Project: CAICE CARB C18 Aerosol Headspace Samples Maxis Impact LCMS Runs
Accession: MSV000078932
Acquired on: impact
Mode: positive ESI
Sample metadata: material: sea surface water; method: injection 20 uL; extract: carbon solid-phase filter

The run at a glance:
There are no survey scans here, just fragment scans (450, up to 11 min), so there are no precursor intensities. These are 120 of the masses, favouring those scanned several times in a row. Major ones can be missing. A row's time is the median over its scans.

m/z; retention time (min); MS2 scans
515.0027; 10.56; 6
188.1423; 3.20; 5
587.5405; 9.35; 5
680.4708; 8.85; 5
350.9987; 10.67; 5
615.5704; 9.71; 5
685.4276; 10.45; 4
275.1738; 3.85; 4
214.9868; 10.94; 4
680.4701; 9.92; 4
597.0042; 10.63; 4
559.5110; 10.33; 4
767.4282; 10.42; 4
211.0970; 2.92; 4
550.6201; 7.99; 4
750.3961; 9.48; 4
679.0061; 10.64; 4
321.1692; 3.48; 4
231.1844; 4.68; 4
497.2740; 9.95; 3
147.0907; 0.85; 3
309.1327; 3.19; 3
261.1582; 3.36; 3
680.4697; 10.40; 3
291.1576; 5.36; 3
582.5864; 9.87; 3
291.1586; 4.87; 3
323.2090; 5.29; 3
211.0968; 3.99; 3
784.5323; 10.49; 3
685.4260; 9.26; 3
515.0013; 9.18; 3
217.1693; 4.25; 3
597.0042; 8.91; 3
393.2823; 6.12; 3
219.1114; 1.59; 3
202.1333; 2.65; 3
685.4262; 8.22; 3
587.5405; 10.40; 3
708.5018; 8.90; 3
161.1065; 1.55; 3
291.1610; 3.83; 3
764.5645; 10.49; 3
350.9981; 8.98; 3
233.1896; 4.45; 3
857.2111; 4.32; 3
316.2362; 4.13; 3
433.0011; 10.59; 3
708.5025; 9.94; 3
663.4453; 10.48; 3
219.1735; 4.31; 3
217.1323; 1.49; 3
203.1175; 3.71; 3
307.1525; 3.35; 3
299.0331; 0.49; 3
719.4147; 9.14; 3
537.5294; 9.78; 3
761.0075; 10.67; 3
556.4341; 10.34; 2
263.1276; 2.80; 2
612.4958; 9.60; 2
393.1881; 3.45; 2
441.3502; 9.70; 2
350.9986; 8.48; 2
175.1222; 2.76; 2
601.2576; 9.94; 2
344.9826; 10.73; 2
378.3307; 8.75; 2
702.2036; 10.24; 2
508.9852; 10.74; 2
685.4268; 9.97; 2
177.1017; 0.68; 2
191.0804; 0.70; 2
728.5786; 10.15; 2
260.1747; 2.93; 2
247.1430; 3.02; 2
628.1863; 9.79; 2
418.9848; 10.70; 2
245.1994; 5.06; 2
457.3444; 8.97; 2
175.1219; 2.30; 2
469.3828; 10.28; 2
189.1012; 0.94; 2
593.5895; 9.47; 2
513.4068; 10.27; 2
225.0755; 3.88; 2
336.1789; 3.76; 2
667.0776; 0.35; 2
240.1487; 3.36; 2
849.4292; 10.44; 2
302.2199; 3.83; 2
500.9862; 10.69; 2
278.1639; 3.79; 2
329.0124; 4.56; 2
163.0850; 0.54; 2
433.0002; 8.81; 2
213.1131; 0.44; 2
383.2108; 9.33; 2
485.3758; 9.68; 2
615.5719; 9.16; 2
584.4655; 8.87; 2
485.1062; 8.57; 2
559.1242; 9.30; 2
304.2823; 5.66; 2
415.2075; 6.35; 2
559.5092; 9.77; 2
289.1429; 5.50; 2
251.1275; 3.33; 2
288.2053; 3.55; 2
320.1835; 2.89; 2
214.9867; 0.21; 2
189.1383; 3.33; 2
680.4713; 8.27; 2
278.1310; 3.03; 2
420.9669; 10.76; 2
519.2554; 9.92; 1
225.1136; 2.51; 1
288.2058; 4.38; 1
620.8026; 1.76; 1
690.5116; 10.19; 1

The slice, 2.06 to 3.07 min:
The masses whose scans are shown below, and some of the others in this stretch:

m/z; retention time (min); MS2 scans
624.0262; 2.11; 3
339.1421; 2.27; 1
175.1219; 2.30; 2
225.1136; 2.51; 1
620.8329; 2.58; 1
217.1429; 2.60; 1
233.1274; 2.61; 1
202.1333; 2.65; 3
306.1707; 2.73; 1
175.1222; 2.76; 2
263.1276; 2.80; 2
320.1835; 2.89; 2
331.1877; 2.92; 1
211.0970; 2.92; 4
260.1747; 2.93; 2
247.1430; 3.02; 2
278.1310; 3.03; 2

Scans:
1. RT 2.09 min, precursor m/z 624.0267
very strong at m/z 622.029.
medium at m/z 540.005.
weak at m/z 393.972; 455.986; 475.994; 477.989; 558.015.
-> Reads as inorganic or metal-containing ion. This scan alone may not settle the call.

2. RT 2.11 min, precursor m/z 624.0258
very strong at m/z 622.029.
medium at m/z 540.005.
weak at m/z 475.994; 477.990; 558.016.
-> Reads as inorganic or metal-containing ion. This scan alone may not settle the call.

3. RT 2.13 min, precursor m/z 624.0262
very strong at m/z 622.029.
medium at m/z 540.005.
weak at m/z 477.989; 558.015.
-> Reads as inorganic or metal-containing ion. This scan alone may not settle the call.

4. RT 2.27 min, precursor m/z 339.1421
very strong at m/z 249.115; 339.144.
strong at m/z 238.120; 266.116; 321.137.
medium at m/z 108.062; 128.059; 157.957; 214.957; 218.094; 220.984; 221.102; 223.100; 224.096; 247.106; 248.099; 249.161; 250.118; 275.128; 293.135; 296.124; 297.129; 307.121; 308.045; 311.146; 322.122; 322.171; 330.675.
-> Neutral losses: CO to 311.146, CH2O2 + H2O to 275.128. Ranked ion formulas (unconfirmed): C18H19N4O3+ 0.08.

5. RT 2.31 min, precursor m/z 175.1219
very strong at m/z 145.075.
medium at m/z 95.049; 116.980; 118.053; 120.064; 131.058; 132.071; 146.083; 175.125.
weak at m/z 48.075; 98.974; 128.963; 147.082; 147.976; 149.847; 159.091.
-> Ion C11H15N2+, likely [M+H]+ of C11H14N2; structure open.
Peaks:
  175.125 C11H15N2+ precursor
  159.091 C10H11N2+ loss of CH4
  145.075 C9H9N2+ loss of C2H6
Ranked candidates for C11H14N2 [M+H]+:
  0.24 2-Butyl-1H-benzimidazole, CCCCc1nc2ccccc2[nH]1
  0.04 2-propyl-1H-indol-5-amine, CCCc1cc2cc(N)ccc2[nH]1
  0.72 other

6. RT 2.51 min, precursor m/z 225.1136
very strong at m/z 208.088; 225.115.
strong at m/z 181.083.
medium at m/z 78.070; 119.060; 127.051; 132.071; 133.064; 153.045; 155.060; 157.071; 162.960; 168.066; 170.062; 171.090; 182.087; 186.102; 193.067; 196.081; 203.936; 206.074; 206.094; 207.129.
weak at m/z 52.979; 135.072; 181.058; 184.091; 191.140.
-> Ion formula probably C13H13N4+. This scan alone may not settle the call.

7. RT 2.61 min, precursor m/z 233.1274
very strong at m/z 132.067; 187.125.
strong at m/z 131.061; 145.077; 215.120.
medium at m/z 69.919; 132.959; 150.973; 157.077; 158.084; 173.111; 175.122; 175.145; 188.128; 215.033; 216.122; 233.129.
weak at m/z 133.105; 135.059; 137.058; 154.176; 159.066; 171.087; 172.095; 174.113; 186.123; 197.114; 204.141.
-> [M+H]+ of C13H16N2O2; a weak lead is Pirmagrel, O=C(O)CCCCCc1cccc2cncn12 or something close to it.
Peaks:
  233.129 C13H17N2O2+ precursor
  215.120 C13H15N2O+ loss of H2O
  187.125 C12H15N2+ loss of CH2O2
  175.122 C11H15N2+ loss of C2H2O2
  157.077 C10H9N2+ loss of C3H8O2
  145.077 C9H9N2+ loss of C4H8O2
  131.061 C8H7N2+
Ranked candidates for C13H16N2O2 [M+H]+:
  0.47 Pirmagrel, O=C(O)CCCCCc1cccc2cncn12
  0.53 other

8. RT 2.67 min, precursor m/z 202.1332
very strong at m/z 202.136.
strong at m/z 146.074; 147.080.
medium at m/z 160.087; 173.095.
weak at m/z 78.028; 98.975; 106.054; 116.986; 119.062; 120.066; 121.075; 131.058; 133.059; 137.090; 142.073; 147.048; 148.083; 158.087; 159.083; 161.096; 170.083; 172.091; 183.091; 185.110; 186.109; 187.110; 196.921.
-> Ion C12H16N3+, likely [M+H]+ of C12H15N3; structure open. This scan alone may not settle the call.
Peaks:
  202.136 C12H16N3+ precursor
  160.087 C9H10N3+ loss of C3H6
  121.075 C7H9N2+ loss of C5H7N
  119.062 C7H7N2+ loss of C5H9N

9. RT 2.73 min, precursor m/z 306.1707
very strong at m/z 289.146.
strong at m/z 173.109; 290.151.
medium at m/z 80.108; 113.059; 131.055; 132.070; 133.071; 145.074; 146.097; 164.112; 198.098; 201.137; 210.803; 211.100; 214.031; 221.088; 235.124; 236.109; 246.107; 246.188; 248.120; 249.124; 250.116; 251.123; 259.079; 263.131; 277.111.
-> Ion C18H20N5+, likely [M+H]+ of C18H19N5; structure open. This scan alone may not settle the call.
Peaks:
  289.146 C18H17N4+ loss of NH3
  263.131 C16H15N4+ loss of C2H5N
  248.120 C16H14N3+ loss of C2H6N2
  235.124 C16H15N2+ loss of C2H5N3
  211.100 C12H11N4+ loss of C6H9N
  201.137 C13H17N2+
  173.109 C11H13N2+
  146.097 C10H12N+
  145.074 C9H9N2+

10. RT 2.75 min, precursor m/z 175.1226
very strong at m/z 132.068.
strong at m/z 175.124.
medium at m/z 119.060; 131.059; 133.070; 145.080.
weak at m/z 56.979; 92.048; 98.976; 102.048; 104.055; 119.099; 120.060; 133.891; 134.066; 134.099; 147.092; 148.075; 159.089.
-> Ion C11H15N2+, likely [M+H]+ of C11H14N2; structure open. This scan alone may not settle the call.
Peaks:
  175.124 C11H15N2+ precursor
  131.059 C8H7N2+ loss of C3H8
  119.060 C7H7N2+ loss of C4H8
Ranked candidates for C11H14N2 [M+H]+:
  0.39 2-Butyl-1H-benzimidazole, CCCCc1nc2ccccc2[nH]1
  0.61 other

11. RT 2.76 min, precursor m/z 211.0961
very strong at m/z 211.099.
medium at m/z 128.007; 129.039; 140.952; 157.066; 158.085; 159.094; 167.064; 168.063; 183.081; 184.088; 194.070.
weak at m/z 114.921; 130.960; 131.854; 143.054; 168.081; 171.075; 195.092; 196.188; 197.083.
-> The ion is C12H11N4+. This scan alone may not settle the call.

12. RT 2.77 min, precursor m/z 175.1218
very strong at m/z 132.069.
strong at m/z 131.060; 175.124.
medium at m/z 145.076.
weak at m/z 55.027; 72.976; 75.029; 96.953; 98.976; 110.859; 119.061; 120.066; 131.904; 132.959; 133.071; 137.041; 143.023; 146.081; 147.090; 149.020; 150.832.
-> Ion C11H15N2+, likely [M+H]+ of C11H14N2; structure open. This scan alone may not settle the call.
Peaks:
  175.124 C11H15N2+ precursor
  147.090 C9H11N2+ loss of C2H4
  145.076 C9H9N2+ loss of C2H6
  131.060 C8H7N2+ loss of C3H8
  119.061 C7H7N2+ loss of C4H8
Ranked candidates for C11H14N2 [M+H]+:
  0.39 2-Butyl-1H-benzimidazole, CCCCc1nc2ccccc2[nH]1
  0.61 other

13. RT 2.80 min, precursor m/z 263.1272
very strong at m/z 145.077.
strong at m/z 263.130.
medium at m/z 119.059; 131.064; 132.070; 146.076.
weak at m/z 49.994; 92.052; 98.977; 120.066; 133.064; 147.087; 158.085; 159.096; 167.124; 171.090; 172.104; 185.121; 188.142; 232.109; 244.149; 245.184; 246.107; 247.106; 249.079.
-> Ion formula probably C16H15N4+. This scan alone may not settle the call.
Peaks:
  263.130 C16H15N4+ precursor
  171.090 C11H11N2+ loss of C5H4N2
  145.077 C9H9N2+
  119.059 C7H7N2+
Ranked candidates for C16H14N4 [M+H]+:
  0.27 2-[2-(1H-benzimidazol-2-yl)ethyl]-1H-benzimidazole, c1ccc2[nH]c(CCc3nc4ccccc4[nH]3)nc2c1
  0.73 other

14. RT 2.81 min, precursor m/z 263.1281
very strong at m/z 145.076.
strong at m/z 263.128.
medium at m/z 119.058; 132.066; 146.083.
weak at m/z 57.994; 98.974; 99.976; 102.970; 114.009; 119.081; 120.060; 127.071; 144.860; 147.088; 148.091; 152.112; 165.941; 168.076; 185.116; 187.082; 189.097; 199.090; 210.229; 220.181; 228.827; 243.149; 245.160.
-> Ion formula probably C16H15N4+. This scan alone may not settle the call.
Peaks:
  263.128 C16H15N4+ precursor
  145.076 C9H9N2+
Ranked candidates for C16H14N4 [M+H]+:
  0.27 2-[2-(1H-benzimidazol-2-yl)ethyl]-1H-benzimidazole, c1ccc2[nH]c(CCc3nc4ccccc4[nH]3)nc2c1
  0.73 other

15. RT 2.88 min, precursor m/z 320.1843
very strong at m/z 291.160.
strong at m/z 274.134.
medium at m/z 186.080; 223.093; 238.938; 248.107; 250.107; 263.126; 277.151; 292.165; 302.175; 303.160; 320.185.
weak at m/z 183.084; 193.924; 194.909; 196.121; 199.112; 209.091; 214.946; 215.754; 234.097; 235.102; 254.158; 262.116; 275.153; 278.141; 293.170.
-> Neutral losses: NH3 to 303.160, H2O to 302.175.

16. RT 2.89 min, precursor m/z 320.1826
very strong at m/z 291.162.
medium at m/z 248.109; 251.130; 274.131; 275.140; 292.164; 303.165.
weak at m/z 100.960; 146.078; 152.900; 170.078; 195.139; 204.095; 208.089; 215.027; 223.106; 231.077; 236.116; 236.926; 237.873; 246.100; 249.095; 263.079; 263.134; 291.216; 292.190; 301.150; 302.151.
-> Ranked ion formulas (unconfirmed): C18H26NO4+ 0.38.

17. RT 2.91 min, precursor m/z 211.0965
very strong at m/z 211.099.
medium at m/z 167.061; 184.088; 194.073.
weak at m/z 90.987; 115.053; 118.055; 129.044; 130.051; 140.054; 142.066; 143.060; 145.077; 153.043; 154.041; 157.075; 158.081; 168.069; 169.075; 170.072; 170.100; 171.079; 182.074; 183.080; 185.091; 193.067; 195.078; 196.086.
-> [M+H]+ of C12H10N4; a weak lead is 2,3-Phenazinediamine, Nc1cc2nc3ccccc3nc2cc1N or something close to it. Likely class: Diazanaphthalenes.
Peaks:
  211.099 C12H11N4+ precursor
  194.073 C12H8N3+ loss of NH3
  184.088 C11H10N3+ loss of HCN
  170.072 C10H8N3+ loss of C2H3N
  167.061 C11H7N2+ loss of CH4N2
  157.075 C10H9N2+ loss of C2H2N2
  145.077 C9H9N2+ loss of C3H2N2
  143.060 C9H7N2+ loss of C3H4N2
  142.066 C10H8N+ loss of C2H3N3
  129.044 C8H5N2+ loss of C4H6N2
  115.053 C9H7+ loss of C3H4N4
Ranked candidates for C12H10N4 [M+H]+:
  0.47 2,3-Phenazinediamine, Nc1cc2nc3ccccc3nc2cc1N
  0.05 phenazine-2,8-diamine, Nc1ccc2nc3ccc(N)cc3nc2c1
  0.05 phenazine-2,7-diamine, Nc1ccc2nc3cc(N)ccc3nc2c1
  0.03 phenazine-1,3-diamine, Nc1cc(N)c2nc3ccccc3nc2c1
  0.40 other

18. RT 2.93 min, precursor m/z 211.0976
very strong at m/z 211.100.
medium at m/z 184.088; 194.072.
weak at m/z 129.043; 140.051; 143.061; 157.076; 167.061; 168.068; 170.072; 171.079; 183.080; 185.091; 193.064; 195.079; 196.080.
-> [M+H]+ of C12H10N4; a weak lead is 2,3-Phenazinediamine, Nc1cc2nc3ccccc3nc2cc1N or something close to it. Likely class: Diazanaphthalenes.
Peaks:
  211.100 C12H11N4+ precursor
  194.072 C12H8N3+ loss of NH3
  184.088 C11H10N3+ loss of HCN
  170.072 C10H8N3+ loss of C2H3N
  167.061 C11H7N2+ loss of CH4N2
  157.076 C10H9N2+ loss of C2H2N2
  143.061 C9H7N2+ loss of C3H4N2
Ranked candidates for C12H10N4 [M+H]+:
  0.48 2,3-Phenazinediamine, Nc1cc2nc3ccccc3nc2cc1N
  0.05 phenazine-2,8-diamine, Nc1ccc2nc3ccc(N)cc3nc2c1
  0.05 phenazine-2,7-diamine, Nc1ccc2nc3cc(N)ccc3nc2c1
  0.03 phenazine-1,3-diamine, Nc1cc(N)c2nc3ccccc3nc2c1
  0.39 other

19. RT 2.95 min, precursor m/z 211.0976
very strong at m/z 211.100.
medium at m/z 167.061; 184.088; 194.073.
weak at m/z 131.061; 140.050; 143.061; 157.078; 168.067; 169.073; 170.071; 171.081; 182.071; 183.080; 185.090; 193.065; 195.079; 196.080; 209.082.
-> [M+H]+ of C12H10N4; a weak lead is 2,3-Phenazinediamine, Nc1cc2nc3ccccc3nc2cc1N or something close to it. Likely class: Diazanaphthalenes.
Peaks:
  211.100 C12H11N4+ precursor
  194.073 C12H8N3+ loss of NH3
  184.088 C11H10N3+ loss of HCN
  170.071 C10H8N3+ loss of C2H3N
  167.061 C11H7N2+ loss of CH4N2
  157.078 C10H9N2+ loss of C2H2N2
  143.061 C9H7N2+ loss of C3H4N2
  140.050 C10H6N+ loss of C2H5N3
Ranked candidates for C12H10N4 [M+H]+:
  0.48 2,3-Phenazinediamine, Nc1cc2nc3ccccc3nc2cc1N
  0.05 phenazine-2,8-diamine, Nc1ccc2nc3ccc(N)cc3nc2c1
  0.05 phenazine-2,7-diamine, Nc1ccc2nc3cc(N)ccc3nc2c1
  0.03 phenazine-1,3-diamine, Nc1cc(N)c2nc3ccccc3nc2c1
  0.39 other

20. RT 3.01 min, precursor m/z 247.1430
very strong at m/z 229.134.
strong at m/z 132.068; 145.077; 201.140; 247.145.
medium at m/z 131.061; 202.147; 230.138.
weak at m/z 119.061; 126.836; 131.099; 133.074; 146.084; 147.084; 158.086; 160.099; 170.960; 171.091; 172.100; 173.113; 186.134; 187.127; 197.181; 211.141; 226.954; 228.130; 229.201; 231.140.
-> The ion is C14H19N2O2+.
Peaks:
  247.145 C14H19N2O2+ precursor
  229.134 C14H17N2O+ loss of H2O
  201.140 C13H17N2+ loss of CH2O2
  171.091 C11H11N2+ loss of C3H8O2
  145.077 C9H9N2+
  131.061 C8H7N2+
  119.061 C7H7N2+

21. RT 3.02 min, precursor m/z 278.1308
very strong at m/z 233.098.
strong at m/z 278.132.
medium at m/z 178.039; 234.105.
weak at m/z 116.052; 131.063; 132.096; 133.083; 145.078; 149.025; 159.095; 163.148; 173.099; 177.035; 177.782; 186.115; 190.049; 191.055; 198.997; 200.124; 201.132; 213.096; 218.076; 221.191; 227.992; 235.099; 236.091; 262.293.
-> Ranked ion formulas (unconfirmed): C14H20N3OS+ 0.36.

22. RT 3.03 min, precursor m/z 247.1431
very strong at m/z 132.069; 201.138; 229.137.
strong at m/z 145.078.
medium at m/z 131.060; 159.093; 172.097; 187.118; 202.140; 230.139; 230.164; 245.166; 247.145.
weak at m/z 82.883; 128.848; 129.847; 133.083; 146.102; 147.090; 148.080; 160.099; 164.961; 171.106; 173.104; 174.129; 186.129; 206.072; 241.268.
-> Ion formula probably C14H19N2O2+. This scan alone may not settle the call.
Peaks:
  247.145 C14H19N2O2+ precursor
  201.138 C13H17N2+ loss of CH2O2
  186.129 C13H16N+ loss of CH3NO2
  174.129 C12H16N+ loss of C2H3NO2
  159.093 C10H11N2+ loss of C4H8O2
  147.090 C9H11N2+
  145.078 C9H9N2+
  131.060 C8H7N2+

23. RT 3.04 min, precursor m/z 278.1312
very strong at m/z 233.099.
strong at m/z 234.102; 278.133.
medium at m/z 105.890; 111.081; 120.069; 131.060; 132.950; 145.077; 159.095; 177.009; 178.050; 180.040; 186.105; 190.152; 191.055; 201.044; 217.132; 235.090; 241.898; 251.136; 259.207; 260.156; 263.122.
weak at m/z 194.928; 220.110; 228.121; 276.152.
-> Ranked ion formulas (unconfirmed): C16H21ClNO+ 0.17; C15H21NO2P+ 0.11.

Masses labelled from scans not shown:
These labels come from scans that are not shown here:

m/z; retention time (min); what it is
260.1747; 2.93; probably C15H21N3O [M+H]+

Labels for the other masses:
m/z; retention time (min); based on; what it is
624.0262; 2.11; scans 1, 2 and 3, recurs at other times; probably an inorganic or metal-containing ion (perhaps background, or a peak's tail)
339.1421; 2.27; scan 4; unlabelled
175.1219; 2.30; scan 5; probably C11H14N2 [M+H]+
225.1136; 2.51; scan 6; tentatively C13H13N4+
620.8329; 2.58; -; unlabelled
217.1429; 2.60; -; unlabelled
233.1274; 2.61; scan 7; tentatively Pirmagrel or an isomer, C13H16N2O2 [M+H]+
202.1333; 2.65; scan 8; probably C12H15N3 [M+H]+
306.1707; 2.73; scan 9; probably C18H19N5 [M+H]+
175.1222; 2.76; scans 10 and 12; probably C11H14N2 [M+H]+
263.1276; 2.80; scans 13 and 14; tentatively C16H15N4+
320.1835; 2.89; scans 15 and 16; unlabelled
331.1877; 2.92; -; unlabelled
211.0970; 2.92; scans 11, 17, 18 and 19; tentatively 2,3-Phenazinediamine or an isomer, C12H10N4 [M+H]+
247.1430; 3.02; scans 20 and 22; C14H19N2O2+
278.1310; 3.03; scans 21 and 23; unlabelled